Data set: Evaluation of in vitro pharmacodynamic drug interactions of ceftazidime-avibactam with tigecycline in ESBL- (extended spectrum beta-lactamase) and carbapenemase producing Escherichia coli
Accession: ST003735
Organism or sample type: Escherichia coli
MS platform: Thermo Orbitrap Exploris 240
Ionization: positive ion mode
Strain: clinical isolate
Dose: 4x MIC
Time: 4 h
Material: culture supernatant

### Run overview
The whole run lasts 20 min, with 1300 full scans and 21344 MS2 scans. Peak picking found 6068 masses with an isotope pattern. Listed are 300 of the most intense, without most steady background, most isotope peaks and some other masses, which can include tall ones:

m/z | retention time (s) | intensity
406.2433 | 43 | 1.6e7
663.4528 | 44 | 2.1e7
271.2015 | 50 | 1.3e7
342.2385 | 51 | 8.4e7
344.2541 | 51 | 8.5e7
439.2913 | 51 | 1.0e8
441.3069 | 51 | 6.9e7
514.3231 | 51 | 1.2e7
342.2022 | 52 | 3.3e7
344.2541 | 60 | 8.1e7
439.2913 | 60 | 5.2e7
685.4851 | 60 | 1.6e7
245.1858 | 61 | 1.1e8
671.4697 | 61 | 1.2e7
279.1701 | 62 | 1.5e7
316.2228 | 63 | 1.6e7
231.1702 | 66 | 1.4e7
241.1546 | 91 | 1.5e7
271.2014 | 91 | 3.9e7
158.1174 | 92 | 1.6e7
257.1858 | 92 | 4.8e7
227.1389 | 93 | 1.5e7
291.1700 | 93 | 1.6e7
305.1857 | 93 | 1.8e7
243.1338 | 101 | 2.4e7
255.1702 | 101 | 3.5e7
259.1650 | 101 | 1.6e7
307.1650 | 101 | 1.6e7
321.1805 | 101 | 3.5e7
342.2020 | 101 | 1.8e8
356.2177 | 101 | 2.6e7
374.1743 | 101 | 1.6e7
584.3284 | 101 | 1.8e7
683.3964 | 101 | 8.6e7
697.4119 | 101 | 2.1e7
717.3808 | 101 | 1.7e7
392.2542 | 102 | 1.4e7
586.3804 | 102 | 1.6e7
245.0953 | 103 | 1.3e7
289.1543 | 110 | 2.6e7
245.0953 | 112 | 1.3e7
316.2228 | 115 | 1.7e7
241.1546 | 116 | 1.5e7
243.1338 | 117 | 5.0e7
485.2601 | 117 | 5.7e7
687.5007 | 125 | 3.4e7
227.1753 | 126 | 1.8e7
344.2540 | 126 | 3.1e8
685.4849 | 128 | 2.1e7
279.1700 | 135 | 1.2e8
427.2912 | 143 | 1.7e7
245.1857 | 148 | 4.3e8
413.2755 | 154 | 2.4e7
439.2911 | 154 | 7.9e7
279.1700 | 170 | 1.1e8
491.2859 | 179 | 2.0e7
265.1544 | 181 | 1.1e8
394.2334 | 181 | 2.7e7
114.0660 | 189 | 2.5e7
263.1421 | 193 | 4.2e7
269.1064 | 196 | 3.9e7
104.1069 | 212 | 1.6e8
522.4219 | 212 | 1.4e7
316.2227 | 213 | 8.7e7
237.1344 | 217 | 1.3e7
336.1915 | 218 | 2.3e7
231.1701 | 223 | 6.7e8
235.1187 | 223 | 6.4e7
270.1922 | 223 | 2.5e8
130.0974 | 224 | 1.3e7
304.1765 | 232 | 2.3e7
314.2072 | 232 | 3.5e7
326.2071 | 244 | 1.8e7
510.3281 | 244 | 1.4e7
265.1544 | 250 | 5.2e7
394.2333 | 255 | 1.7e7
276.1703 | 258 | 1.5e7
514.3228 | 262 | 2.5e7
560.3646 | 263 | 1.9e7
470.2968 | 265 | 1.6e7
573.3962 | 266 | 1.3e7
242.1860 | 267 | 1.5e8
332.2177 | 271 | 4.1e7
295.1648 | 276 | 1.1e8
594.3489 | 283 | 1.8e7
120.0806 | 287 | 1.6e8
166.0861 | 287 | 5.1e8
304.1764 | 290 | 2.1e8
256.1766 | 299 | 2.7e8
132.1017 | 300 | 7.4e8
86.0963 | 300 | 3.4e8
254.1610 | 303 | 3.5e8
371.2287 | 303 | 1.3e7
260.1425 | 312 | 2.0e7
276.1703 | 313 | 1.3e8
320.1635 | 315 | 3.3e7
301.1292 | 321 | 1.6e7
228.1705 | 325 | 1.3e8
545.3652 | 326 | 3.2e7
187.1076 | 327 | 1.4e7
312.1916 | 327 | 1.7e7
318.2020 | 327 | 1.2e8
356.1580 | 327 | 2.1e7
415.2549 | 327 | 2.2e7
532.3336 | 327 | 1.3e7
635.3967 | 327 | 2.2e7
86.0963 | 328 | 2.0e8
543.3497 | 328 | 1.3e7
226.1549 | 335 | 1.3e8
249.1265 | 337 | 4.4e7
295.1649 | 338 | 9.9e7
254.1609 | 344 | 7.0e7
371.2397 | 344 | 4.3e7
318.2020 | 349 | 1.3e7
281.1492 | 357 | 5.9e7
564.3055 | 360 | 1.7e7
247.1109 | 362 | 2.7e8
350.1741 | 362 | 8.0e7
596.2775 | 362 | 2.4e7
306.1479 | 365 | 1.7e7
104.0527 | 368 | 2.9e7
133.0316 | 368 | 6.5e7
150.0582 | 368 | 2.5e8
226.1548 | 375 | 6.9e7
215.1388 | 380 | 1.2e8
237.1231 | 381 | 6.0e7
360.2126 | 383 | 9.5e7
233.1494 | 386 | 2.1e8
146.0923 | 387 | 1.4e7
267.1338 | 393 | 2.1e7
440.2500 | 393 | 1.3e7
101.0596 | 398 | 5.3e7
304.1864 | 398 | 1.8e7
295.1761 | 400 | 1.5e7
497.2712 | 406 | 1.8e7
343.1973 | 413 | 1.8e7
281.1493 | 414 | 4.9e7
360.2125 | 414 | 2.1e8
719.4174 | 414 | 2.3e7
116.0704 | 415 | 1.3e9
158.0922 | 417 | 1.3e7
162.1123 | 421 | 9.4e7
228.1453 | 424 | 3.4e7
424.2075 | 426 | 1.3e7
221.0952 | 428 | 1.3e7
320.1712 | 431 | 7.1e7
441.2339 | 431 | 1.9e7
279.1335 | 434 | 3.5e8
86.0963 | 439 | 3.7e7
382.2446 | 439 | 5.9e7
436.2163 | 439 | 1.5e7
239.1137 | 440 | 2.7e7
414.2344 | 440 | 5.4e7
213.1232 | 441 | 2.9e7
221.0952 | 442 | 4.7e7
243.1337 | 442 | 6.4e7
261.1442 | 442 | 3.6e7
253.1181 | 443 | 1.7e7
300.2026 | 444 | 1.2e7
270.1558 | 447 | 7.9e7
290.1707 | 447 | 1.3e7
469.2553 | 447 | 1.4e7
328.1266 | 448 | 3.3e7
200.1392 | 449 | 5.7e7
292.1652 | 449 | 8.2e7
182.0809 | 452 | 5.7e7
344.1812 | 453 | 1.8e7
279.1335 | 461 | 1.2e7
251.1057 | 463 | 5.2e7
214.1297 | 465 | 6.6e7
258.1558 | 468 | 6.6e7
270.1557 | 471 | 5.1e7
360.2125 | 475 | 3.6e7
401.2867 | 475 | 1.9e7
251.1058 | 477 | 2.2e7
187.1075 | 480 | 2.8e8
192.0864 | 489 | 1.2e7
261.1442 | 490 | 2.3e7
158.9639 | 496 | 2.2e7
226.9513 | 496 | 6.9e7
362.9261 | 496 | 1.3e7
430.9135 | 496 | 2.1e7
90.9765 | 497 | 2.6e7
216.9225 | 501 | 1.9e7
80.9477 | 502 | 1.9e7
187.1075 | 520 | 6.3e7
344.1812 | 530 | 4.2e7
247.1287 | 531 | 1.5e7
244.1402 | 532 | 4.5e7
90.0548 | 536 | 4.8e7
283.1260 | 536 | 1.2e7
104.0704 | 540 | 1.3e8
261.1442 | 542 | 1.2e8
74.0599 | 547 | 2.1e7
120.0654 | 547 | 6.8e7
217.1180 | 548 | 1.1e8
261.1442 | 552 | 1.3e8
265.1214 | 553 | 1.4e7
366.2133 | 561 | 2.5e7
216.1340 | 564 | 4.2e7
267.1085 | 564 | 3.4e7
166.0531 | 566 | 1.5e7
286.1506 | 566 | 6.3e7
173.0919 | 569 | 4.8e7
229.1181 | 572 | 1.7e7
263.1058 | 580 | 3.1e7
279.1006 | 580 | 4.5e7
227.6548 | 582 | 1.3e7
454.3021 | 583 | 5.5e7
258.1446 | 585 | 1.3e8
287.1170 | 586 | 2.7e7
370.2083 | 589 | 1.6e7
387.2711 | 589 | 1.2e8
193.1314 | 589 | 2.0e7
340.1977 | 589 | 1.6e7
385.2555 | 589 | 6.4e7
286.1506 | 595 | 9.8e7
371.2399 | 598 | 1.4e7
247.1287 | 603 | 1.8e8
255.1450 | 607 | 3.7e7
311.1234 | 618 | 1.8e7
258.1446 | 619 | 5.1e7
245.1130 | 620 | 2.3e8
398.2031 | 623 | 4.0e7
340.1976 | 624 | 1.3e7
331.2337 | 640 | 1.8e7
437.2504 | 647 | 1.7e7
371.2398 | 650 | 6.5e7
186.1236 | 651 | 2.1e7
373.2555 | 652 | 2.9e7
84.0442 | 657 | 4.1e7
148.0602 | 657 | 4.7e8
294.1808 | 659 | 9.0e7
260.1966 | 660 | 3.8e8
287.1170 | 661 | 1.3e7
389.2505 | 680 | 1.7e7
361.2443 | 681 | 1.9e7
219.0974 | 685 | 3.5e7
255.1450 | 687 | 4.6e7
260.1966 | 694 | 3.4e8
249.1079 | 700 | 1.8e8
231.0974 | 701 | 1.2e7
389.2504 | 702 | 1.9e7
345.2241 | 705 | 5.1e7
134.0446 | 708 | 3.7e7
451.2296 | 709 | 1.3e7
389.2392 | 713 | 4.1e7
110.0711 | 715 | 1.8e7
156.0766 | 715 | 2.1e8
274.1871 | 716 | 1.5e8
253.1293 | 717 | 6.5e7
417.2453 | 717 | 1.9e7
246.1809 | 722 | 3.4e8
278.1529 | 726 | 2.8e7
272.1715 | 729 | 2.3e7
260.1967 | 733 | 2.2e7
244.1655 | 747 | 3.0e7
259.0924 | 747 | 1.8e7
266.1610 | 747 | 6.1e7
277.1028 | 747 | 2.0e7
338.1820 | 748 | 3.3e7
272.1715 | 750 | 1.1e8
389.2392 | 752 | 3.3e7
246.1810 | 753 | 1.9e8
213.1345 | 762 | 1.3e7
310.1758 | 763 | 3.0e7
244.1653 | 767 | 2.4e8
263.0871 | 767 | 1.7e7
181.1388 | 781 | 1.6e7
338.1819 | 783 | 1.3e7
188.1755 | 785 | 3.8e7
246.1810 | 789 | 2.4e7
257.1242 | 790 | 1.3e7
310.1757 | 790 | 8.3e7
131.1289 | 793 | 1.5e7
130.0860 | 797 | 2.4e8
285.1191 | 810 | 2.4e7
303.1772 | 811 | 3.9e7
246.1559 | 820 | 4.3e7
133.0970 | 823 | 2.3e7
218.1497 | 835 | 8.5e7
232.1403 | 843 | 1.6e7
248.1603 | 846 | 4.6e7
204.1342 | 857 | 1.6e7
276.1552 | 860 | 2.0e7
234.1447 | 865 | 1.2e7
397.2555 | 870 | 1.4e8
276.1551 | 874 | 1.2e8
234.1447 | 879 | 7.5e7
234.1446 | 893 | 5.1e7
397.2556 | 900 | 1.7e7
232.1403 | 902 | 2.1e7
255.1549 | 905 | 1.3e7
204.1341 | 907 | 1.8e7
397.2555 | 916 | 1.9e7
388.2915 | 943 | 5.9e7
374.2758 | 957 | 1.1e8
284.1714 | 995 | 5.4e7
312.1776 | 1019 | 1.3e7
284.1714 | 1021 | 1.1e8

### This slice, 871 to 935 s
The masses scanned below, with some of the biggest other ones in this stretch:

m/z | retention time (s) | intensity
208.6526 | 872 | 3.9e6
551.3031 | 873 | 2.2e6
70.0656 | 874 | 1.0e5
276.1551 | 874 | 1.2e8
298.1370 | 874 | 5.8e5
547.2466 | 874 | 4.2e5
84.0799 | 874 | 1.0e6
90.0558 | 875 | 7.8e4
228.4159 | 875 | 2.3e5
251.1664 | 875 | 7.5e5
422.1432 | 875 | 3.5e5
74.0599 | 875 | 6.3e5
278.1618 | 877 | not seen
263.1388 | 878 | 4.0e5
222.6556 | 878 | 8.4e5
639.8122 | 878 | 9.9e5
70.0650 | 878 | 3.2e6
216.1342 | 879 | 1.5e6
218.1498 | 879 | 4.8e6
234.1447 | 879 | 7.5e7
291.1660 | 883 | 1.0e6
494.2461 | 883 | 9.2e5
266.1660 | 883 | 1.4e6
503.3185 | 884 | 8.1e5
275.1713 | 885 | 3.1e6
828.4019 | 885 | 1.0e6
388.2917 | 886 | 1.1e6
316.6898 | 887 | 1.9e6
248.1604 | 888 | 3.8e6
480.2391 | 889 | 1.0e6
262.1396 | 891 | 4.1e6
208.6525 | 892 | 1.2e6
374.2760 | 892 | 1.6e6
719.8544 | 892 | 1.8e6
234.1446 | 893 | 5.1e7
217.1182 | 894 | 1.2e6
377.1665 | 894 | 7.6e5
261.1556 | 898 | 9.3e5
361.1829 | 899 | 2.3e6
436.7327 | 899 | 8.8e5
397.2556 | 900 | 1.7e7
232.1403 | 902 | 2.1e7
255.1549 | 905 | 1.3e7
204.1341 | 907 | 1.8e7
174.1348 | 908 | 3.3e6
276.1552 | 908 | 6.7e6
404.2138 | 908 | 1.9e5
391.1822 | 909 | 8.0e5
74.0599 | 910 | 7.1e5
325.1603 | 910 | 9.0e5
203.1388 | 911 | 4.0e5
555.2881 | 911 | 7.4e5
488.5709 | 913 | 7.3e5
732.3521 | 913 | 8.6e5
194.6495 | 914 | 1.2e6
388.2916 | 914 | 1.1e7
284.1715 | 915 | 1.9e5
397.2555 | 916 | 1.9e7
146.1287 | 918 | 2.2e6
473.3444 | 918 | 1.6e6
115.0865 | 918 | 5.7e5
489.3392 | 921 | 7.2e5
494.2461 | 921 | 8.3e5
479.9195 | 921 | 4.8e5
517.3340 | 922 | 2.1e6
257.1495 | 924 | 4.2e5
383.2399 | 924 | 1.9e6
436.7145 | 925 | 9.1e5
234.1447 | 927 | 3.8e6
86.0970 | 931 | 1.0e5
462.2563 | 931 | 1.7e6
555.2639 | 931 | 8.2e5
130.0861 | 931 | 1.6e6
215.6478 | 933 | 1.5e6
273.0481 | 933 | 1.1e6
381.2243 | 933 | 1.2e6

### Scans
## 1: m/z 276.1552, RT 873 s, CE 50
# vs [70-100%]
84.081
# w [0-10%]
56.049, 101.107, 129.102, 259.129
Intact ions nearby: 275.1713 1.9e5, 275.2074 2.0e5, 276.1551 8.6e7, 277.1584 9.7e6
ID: [M+H]+ of C11H21N3O5; a weak lead is lysylglutamic acid, NCCCCC(N)C(=O)NC(CCC(=O)O)C(=O)O or something close to it. (p = 0.54).
Annotated peaks:
  m/z 129.102 C6H13N2O+
  m/z 84.081 C5H10N+

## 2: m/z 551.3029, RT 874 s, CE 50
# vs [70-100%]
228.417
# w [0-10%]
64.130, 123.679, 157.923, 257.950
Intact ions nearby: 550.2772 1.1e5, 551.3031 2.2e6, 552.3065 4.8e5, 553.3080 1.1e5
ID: Composition C22H43N6O10+; not identified further. Another ion of the same compound would help confirm this. Some main peaks are unassigned, so the spectrum may be mixed.

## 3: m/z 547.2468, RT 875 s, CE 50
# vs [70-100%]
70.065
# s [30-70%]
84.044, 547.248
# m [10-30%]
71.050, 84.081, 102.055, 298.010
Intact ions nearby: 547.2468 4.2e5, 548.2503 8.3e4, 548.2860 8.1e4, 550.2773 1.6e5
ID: Ion C20H35N8O10+, likely [M+H]+ of C20H34N8O10; structure open. A better scan would help confirm this. (p = 0.87).
Annotated peaks:
  m/z 547.248 C20H35N8O10+ (precursor)
  m/z 102.055 C4H8NO2+
  m/z 84.081 C5H10N+
  m/z 84.044 C4H6NO+
  m/z 71.050 C4H7O+
  m/z 70.065 C4H8N+

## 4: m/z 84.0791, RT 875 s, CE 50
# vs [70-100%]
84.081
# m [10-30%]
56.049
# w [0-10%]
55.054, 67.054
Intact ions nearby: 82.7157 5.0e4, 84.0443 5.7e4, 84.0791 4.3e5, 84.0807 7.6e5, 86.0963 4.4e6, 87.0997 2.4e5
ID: Ion C5H10N+, likely [M+H]+ of C5H9N; structure open. (p = 0.87).
Annotated peaks:
  m/z 84.081 C5H10N+ (precursor)
  m/z 67.054 C5H7+ loss of NH3
  m/z 56.049 C3H6N+ loss of C2H4
  m/z 55.054 C4H7+ loss of CH3N
Ranked candidates for C5H9N [M+H]+:
  Pentanenitrile, CCCCC#N: 11%
  2-ethyl-3-methyl-2H-azirine, CCC1N=C1C: 5%
  2-Methylbutyronitrile, CCC(C)C#N: 5%
  not listed: 79%

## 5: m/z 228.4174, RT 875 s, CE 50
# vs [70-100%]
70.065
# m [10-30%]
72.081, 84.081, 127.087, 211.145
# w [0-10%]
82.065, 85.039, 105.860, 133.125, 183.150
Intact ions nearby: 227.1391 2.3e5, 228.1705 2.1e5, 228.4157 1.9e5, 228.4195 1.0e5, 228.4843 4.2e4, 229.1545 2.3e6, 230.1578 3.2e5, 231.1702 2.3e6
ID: No formula scored well. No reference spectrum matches. The spectrum may be mixed.

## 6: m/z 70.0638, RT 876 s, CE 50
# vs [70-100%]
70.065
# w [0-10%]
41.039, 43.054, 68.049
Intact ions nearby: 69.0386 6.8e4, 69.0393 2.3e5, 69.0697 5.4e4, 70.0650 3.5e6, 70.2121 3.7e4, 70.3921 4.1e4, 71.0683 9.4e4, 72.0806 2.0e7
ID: Appears at about the same time as scan 3, whose fragments include this mass, so it may be a piece broken off in the ion source. From this scan alone: Best ion formula, uncertain: C4H8N+. (p = 0.88).
Annotated peaks:
  m/z 70.065 C4H8N+ (precursor)
  m/z 43.054 C3H7+ loss of HCN
  m/z 41.039 C3H5+ loss of CH3N

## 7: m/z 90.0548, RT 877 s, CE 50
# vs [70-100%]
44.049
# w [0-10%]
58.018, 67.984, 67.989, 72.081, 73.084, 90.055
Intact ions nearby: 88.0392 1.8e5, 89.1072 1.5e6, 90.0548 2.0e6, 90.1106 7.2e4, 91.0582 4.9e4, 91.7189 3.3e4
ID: Tentatively Alanine, CC(N)C(=O)O (C3H7NO2, [M+H]+). (p = 0.51).
Annotated peaks:
  m/z 90.055 C3H8NO2+ (precursor)
  m/z 44.049 C2H6N+ loss of CH2O2
Ranked candidates for C3H7NO2 [M+H]+:
  Alanine, CC(N)C(=O)O: 51%
  Sarcosine, CNCC(=O)O: 13%
  not listed: 36%

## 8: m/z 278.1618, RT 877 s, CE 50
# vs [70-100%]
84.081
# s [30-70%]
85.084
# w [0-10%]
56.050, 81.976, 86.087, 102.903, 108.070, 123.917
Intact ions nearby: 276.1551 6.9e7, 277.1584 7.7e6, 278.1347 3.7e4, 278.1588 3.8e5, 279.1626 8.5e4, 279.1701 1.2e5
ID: Best ion formula, uncertain: C11H22N3O5+. The selected precursor is its M+2 isotope peak. (p = 0.74)

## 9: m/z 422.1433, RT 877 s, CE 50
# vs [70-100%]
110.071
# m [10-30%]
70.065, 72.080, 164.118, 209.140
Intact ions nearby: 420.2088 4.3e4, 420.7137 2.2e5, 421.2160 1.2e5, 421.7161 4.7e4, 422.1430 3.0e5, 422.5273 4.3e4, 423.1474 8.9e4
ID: Ion C14H25N5O8P+, likely [M+H]+ of C14H24N5O8P; structure open. A better scan would help confirm this. (p = 0.89).
Annotated peaks:
  m/z 209.140 C10H17N4O+
  m/z 164.118 C9H14N3+
  m/z 110.071 C5H8N3+
  m/z 72.080 C4H10N+
  m/z 70.065 C4H8N+
Ranked candidates for C14H24N5O8P [M+H]+:
  CC(C)C(NC(=O)C(N)Cc1cnc[nH]1)C(=O)NC(COP(=O)(O)O)C(=O)O (in silico): 18%
  not listed: 82%

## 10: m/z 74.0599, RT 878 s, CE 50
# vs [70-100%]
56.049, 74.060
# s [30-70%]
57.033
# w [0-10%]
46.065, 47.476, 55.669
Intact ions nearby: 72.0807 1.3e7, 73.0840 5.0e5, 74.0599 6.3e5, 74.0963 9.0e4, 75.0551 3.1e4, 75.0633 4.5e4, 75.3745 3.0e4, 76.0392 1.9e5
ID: Ion C3H8NO+, likely [M+H]+ of C3H7NO; structure open. (p = 0.89).
Annotated peaks:
  m/z 74.060 C3H8NO+ (precursor)
  m/z 57.033 C3H5O+ loss of NH3
  m/z 56.049 C3H6N+ loss of H2O
  m/z 46.065 C2H8N+ loss of CO
Ranked candidates for C3H7NO [M+H]+:
  Aminoacetone, CC(=O)CN: 39%
  Propanamide, CCC(N)=O: 9%
  2-aminoprop-2-en-1-ol, C=C(N)CO: 3%
  not listed: 49%

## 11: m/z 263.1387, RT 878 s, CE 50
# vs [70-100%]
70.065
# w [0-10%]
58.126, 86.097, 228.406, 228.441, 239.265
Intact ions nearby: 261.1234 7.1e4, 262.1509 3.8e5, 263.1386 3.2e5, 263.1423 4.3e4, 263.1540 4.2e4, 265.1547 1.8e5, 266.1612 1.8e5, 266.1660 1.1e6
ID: Ion C14H19N2O3+, likely [M+H]+ of C14H18N2O3; structure open. (p = 0.72).
Annotated peaks:
  m/z 86.097 C5H12N+
  m/z 70.065 C4H8N+
Ranked candidates for C14H18N2O3 [M+H]+:
  Prolylyphenylalanine, O=C(O)C(Cc1ccccc1)NC(=O)C1CCCN1: 29%
  not listed: 71%

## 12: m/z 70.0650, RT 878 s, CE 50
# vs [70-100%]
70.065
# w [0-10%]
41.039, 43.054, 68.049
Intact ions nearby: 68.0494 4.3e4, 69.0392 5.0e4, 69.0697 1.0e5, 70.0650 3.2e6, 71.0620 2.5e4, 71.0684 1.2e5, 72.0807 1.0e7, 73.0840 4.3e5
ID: Composition C4H8N+; not identified further. (p = 0.99).
Annotated peaks:
  m/z 70.065 C4H8N+ (precursor)
  m/z 43.054 C3H7+ loss of HCN
  m/z 41.039 C3H5+ loss of CH3N

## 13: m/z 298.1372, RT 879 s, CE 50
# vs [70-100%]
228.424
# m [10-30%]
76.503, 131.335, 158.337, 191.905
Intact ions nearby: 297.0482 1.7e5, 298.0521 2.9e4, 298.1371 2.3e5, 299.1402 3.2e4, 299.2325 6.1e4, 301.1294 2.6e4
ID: Comes out with scan 1, and together they fit one molecule, C11H21N3O5, as [M+H]+ there and [M+Na]+ here. The ion is then C11H21N3NaO5+.

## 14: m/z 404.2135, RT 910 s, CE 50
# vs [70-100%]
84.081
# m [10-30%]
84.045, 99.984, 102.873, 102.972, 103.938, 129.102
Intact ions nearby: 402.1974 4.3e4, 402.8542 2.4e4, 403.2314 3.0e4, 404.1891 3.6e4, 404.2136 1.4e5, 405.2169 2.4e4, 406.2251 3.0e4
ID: Composition C16H30N5O7+; not identified further. Another ion of the same compound would help confirm this. (p = 0.94).
Annotated peaks:
  m/z 129.102 C6H13N2O+
  m/z 84.081 C5H10N+
  m/z 84.045 C4H6NO+

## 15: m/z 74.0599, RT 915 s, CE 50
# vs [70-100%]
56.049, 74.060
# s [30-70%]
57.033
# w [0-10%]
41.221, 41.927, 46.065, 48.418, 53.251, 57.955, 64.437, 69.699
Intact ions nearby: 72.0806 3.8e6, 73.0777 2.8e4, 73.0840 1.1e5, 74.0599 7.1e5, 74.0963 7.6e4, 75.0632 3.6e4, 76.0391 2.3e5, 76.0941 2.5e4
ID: Ion C3H8NO+, likely [M+H]+ of C3H7NO; structure open. (p = 0.89).
Annotated peaks:
  m/z 74.060 C3H8NO+ (precursor)
  m/z 57.033 C3H5O+ loss of NH3
  m/z 56.049 C3H6N+ loss of H2O
  m/z 46.065 C2H8N+ loss of CO
Ranked candidates for C3H7NO [M+H]+:
  Aminoacetone, CC(=O)CN: 39%
  Propanamide, CCC(N)=O: 9%
  2-aminoprop-2-en-1-ol, C=C(N)CO: 3%
  not listed: 49%

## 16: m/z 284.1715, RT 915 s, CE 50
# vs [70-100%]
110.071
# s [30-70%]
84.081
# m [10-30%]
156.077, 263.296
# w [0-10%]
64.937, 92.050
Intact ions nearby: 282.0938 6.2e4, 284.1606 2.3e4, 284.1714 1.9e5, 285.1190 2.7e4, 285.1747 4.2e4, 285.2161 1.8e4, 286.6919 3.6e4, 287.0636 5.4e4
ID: [M+H]+ of C12H21N5O3; a weak lead is lysylhistidine, NCCCCC(N)C(=O)NC(Cc1cnc[nH]1)C(=O)O or something close to it. (p = 0.70).
Annotated peaks:
  m/z 156.077 C6H10N3O2+
  m/z 110.071 C5H8N3+
  m/z 92.050 C6H6N+
  m/z 84.081 C5H10N+

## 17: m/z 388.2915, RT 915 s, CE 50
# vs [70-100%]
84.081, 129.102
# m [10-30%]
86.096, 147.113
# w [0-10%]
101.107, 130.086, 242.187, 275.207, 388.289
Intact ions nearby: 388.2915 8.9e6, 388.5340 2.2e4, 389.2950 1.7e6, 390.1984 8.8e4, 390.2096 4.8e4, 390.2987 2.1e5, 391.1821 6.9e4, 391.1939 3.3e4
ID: Ion C18H38N5O4+, likely [M+H]+ of C18H37N5O4; structure open. (p = 0.99).
Annotated peaks:
  m/z 388.289 C18H38N5O4+ (precursor)
  m/z 275.207 C12H27N4O3+
  m/z 147.113 C6H15N2O2+
  m/z 130.086 C6H12NO2+
  m/z 129.102 C6H13N2O+
  m/z 86.096 C5H12N+
  m/z 84.081 C5H10N+
Ranked candidates for C18H37N5O4 [M+H]+:
  lysylleucyllysine, CC(C)CC(NC(=O)C(N)CCCCN)C(=O)NC(CCCCN)C(=O)O: 13%
  leucyllysyllysine, CC(C)CC(N)C(=O)NC(CCCCN)C(=O)NC(CCCCN)C(=O)O: 4%
  lysylisoleucyllysine, CCC(C)C(NC(=O)C(N)CCCCN)C(=O)NC(CCCCN)C(=O)O: 4%
  not listed: 79%

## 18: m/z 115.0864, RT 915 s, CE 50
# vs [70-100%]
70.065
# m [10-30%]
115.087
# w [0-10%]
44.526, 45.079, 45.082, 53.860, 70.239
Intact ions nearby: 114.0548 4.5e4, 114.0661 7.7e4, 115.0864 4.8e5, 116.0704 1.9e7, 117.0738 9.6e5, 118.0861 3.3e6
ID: Composition C5H11N2O+; not identified further. A better scan would help confirm this. (p = 0.98).
Annotated peaks:
  m/z 115.087 C5H11N2O+ (precursor)
  m/z 70.065 C4H8N+ loss of CH3NO

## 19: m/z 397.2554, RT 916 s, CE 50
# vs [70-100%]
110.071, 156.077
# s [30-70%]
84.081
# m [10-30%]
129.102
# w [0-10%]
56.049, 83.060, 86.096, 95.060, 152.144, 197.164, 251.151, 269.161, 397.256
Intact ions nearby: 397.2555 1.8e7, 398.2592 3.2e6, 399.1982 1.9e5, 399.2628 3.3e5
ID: [M+H]+ of C18H32N6O4; a weak lead is CC(C)CC(NC(=O)C(Cc1cnc[nH]1)NC(=O)C(N)CCCCN)C(=O)O or something close to it. (p = 0.53).
Annotated peaks:
  m/z 397.256 C18H33N6O4+ (precursor)
  m/z 269.161 C12H21N4O3+
  m/z 197.164 C11H21N2O+
  m/z 156.077 C6H10N3O2+
  m/z 152.144 C10H18N+
  m/z 129.102 C6H13N2O+
  m/z 110.071 C5H8N3+
  m/z 95.060 C5H7N2+
  m/z 86.096 C5H12N+
  m/z 84.081 C5H10N+
  m/z 83.060 C4H7N2+

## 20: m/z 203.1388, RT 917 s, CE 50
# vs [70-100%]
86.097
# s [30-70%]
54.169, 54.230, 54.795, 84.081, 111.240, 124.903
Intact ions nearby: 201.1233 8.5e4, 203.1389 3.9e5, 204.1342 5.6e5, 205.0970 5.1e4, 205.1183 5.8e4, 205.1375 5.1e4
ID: Ion C9H19N2O3+, likely [M+H]+ of C9H18N2O3; structure open. Some main peaks are unassigned, so the spectrum may be mixed.

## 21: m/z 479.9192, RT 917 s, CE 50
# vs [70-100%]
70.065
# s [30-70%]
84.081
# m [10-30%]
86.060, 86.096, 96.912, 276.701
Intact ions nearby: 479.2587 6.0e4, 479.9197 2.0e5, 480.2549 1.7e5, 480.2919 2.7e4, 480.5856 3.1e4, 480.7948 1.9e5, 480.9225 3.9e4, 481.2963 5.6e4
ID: Fragments with one fitting formula: 86.096 C5H12N+, 86.060 C4H8NO+, 84.081 C5H10N+, 70.065 C4H8N+. Often a marker: 86.096 (leucine or isoleucine immonium), 84.081 (lysine or pipecolate immonium), 70.065 (proline immonium); isomers are possible. No formula scored well. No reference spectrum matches.

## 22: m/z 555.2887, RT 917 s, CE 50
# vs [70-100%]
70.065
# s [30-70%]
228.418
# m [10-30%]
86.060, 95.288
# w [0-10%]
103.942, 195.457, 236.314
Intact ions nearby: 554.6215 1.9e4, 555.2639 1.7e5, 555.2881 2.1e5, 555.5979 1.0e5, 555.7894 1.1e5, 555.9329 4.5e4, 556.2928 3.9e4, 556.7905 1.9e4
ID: Best ion formula, uncertain: C23H44KN6O7+. Another ion of the same compound would help confirm this. (p = 0.61) The spectrum may be mixed.
Annotated peaks:
  m/z 86.060 C4H8NO+
  m/z 70.065 C4H8N+

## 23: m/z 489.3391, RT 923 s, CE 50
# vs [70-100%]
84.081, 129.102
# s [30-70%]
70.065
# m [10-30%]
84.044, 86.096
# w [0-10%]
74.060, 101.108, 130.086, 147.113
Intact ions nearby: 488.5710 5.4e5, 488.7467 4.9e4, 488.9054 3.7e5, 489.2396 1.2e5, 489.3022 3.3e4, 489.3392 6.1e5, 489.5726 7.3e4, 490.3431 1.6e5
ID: Composition C22H45N6O6+; not identified further. (p = 0.99). Likely class: Polypeptides.
Annotated peaks:
  m/z 147.113 C6H15N2O2+
  m/z 130.086 C6H12NO2+
  m/z 129.102 C6H13N2O+
  m/z 101.108 C5H13N2+
  m/z 86.096 C5H12N+
  m/z 84.081 C5H10N+
  m/z 84.044 C4H6NO+
  m/z 74.060 C3H8NO+
  m/z 70.065 C4H8N+

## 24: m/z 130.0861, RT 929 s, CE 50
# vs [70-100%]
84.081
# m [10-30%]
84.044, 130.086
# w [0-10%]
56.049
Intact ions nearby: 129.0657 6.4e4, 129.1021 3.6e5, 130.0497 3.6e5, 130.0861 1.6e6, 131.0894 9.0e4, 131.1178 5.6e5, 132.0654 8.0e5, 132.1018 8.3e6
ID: Composition C6H12NO2+; not identified further. Possibly formed in the source. (p = 1.00).
Annotated peaks:
  m/z 130.086 C6H12NO2+ (precursor)
  m/z 84.081 C5H10N+ loss of CH2O2
  m/z 84.044 C4H6NO+ loss of C2H6O

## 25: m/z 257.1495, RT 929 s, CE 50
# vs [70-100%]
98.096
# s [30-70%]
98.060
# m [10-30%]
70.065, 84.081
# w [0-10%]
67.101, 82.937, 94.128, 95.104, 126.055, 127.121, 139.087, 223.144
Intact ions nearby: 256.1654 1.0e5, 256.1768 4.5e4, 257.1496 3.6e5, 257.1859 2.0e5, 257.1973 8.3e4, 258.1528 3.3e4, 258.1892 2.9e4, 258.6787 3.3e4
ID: Ion C12H21N2O4+, likely [M+H]+ of C12H20N2O4; structure open. (p = 0.74).
Annotated peaks:
  m/z 139.087 C7H11N2O+
  m/z 126.055 C6H8NO2+
  m/z 98.096 C6H12N+
  m/z 98.060 C5H8NO+
  m/z 84.081 C5H10N+
  m/z 70.065 C4H8N+
Ranked candidates for C12H20N2O4 [M+H]+:
  CCC(C)C(NC(=O)CN1CCCC1=O)C(=O)O: 10%
  CC(C)CC(NC(=O)C1CCCN1C=O)C(=O)O (in silico): 6%
  CCC(C)C(NC(=O)C1CCCN1C=O)C(=O)O (in silico): 5%
  CC(C)CC(NC(=O)CN1CCCC1=O)C(=O)O: 3%
  not listed: 76%

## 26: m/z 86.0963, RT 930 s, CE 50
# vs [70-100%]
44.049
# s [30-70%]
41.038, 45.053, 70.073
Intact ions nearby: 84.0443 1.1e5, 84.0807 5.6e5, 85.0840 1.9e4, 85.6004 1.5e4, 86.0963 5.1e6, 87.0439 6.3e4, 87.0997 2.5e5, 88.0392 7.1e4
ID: Composition C5H12N+; not identified further. (p = 1.00).
Annotated peaks:
  m/z 44.049 C2H6N+ loss of C3H6
  m/z 41.038 C3H5+ loss of C2H7N

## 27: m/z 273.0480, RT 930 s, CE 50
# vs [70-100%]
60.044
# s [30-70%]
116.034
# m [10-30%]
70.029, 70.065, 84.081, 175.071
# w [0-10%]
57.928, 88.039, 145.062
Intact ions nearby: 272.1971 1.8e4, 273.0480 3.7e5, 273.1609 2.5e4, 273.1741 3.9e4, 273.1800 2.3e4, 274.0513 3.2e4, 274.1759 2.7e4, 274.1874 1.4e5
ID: Ion C6H14N2O8P+, likely [M+H]+ of C6H13N2O8P; structure open. (p = 0.99).
Annotated peaks:
  m/z 175.071 C6H11N2O4+ loss of H3PO4
  m/z 116.034 C4H6NO3+
  m/z 88.039 C3H6NO2+
  m/z 84.081 C5H10N+
  m/z 70.065 C4H8N+
  m/z 70.029 C3H4NO+
  m/z 60.044 C2H6NO+
Ranked candidates for C6H13N2O8P [M+H]+:
  NC(CO)C(=O)NC(COP(=O)(O)O)C(=O)O (in silico): 13%
  NC(COP(=O)(O)O)C(=O)NC(CO)C(=O)O (in silico): 7%
  not listed: 80%

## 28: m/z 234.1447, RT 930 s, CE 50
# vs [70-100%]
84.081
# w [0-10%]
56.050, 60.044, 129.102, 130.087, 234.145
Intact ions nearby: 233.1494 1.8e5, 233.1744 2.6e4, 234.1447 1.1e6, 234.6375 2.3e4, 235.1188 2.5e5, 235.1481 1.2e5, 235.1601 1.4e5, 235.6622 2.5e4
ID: Composition C9H20N3O4+; not identified further. (p = 1.00).
Annotated peaks:
  m/z 234.145 C9H20N3O4+ (precursor)
  m/z 129.102 C6H13N2O+
  m/z 84.081 C5H10N+

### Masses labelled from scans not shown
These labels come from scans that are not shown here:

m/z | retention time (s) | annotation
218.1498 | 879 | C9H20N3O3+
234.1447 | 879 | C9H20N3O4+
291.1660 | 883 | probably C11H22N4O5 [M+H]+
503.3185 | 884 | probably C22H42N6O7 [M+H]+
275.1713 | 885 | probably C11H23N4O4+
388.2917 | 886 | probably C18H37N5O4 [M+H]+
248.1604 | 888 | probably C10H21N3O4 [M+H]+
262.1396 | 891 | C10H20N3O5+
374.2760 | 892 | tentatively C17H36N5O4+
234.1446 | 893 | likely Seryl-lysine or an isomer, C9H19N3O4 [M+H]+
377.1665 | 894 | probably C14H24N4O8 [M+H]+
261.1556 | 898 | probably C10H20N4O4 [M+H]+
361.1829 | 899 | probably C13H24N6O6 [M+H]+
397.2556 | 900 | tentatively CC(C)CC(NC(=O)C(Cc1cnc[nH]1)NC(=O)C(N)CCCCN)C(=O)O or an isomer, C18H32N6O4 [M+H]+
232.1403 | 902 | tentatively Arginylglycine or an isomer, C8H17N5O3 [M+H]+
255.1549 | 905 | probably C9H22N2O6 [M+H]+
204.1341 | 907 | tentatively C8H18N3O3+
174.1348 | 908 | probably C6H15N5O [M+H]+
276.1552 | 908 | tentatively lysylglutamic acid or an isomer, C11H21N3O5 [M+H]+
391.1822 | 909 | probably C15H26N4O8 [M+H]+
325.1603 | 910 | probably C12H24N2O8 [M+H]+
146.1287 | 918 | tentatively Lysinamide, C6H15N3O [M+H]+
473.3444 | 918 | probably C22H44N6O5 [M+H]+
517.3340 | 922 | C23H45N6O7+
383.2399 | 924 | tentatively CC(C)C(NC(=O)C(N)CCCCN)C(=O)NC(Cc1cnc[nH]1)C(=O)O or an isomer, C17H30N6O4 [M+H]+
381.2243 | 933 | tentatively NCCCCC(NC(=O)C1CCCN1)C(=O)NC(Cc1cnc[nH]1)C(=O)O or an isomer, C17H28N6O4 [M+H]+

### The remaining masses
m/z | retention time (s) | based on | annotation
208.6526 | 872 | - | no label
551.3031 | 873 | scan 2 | probably C22H43N6O10+ (the spectrum may be mixed)
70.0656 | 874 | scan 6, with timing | C4H8N+, probably an in-source fragment of the molecule that gives 547.2466 (C20H34N8O10)
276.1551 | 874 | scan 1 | tentatively lysylglutamic acid or an isomer, C11H21N3O5 [M+H]+
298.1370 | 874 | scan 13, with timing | probably [M+Na]+ of the molecule that gives 276.1551 (tentatively lysylglutamic acid or an isomer)
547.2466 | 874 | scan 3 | probably C20H34N8O10 [M+H]+
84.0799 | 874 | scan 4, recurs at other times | probably C5H9N [M+H]+ (perhaps background, or a peak's tail)
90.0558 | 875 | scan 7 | tentatively Alanine, C3H7NO2 [M+H]+
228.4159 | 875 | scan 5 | no label
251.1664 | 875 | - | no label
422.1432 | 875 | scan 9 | probably C14H24N5O8P [M+H]+
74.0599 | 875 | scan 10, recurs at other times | probably C3H7NO [M+H]+ (perhaps background, or a peak's tail)
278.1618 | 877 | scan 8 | perhaps an isotope peak of C11H22N3O5+ (not in the survey scan, so doubtful)
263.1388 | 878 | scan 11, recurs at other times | probably C14H18N2O3 [M+H]+ (perhaps background, or a peak's tail)
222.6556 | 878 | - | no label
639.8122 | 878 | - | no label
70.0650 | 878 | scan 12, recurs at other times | C4H8N+ (perhaps background, or a peak's tail)
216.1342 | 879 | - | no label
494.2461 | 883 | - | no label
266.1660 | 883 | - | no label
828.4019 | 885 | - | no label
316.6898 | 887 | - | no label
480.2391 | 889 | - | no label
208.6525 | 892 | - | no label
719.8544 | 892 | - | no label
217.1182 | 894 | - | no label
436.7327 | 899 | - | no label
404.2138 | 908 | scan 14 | probably C16H30N5O7+
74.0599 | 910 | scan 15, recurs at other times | probably C3H7NO [M+H]+ (perhaps background, or a peak's tail)
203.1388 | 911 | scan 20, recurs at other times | probably C9H18N2O3 [M+H]+ (the spectrum may be mixed) (perhaps background, or a peak's tail)
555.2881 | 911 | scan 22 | tentatively C23H44KN6O7+ (the spectrum may be mixed)
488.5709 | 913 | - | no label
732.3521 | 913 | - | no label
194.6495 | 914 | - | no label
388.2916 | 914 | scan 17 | probably C18H37N5O4 [M+H]+
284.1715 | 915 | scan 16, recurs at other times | tentatively lysylhistidine or an isomer, C12H21N5O3 [M+H]+ (perhaps background, or a peak's tail)
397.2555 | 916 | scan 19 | tentatively CC(C)CC(NC(=O)C(Cc1cnc[nH]1)NC(=O)C(N)CCCCN)C(=O)O or an isomer, C18H32N6O4 [M+H]+
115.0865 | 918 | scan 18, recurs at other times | probably C5H11N2O+ (perhaps background, or a peak's tail)
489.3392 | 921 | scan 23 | C22H45N6O6+
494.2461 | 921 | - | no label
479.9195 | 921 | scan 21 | no label
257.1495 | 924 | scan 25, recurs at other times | probably C12H20N2O4 [M+H]+ (perhaps background, or a peak's tail)
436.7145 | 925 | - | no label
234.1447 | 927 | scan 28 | C9H20N3O4+
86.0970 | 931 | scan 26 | C5H12N+
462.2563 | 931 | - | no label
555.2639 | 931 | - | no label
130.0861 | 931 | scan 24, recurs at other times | C6H12NO2+ (perhaps background, or a peak's tail)
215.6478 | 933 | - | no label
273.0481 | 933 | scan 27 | probably C6H13N2O8P [M+H]+

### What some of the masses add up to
- At 874 s, 2 masses probably come from one molecule, tentatively lysylglutamic acid or an isomer (C11H21N3O5): 276.1551 [M+H]+ and 298.1370 [M+Na]+.
- At 874 s, 2 masses probably come from one molecule, C20H34N8O10: 547.2466 [M+H]+ and 70.0656 fragment.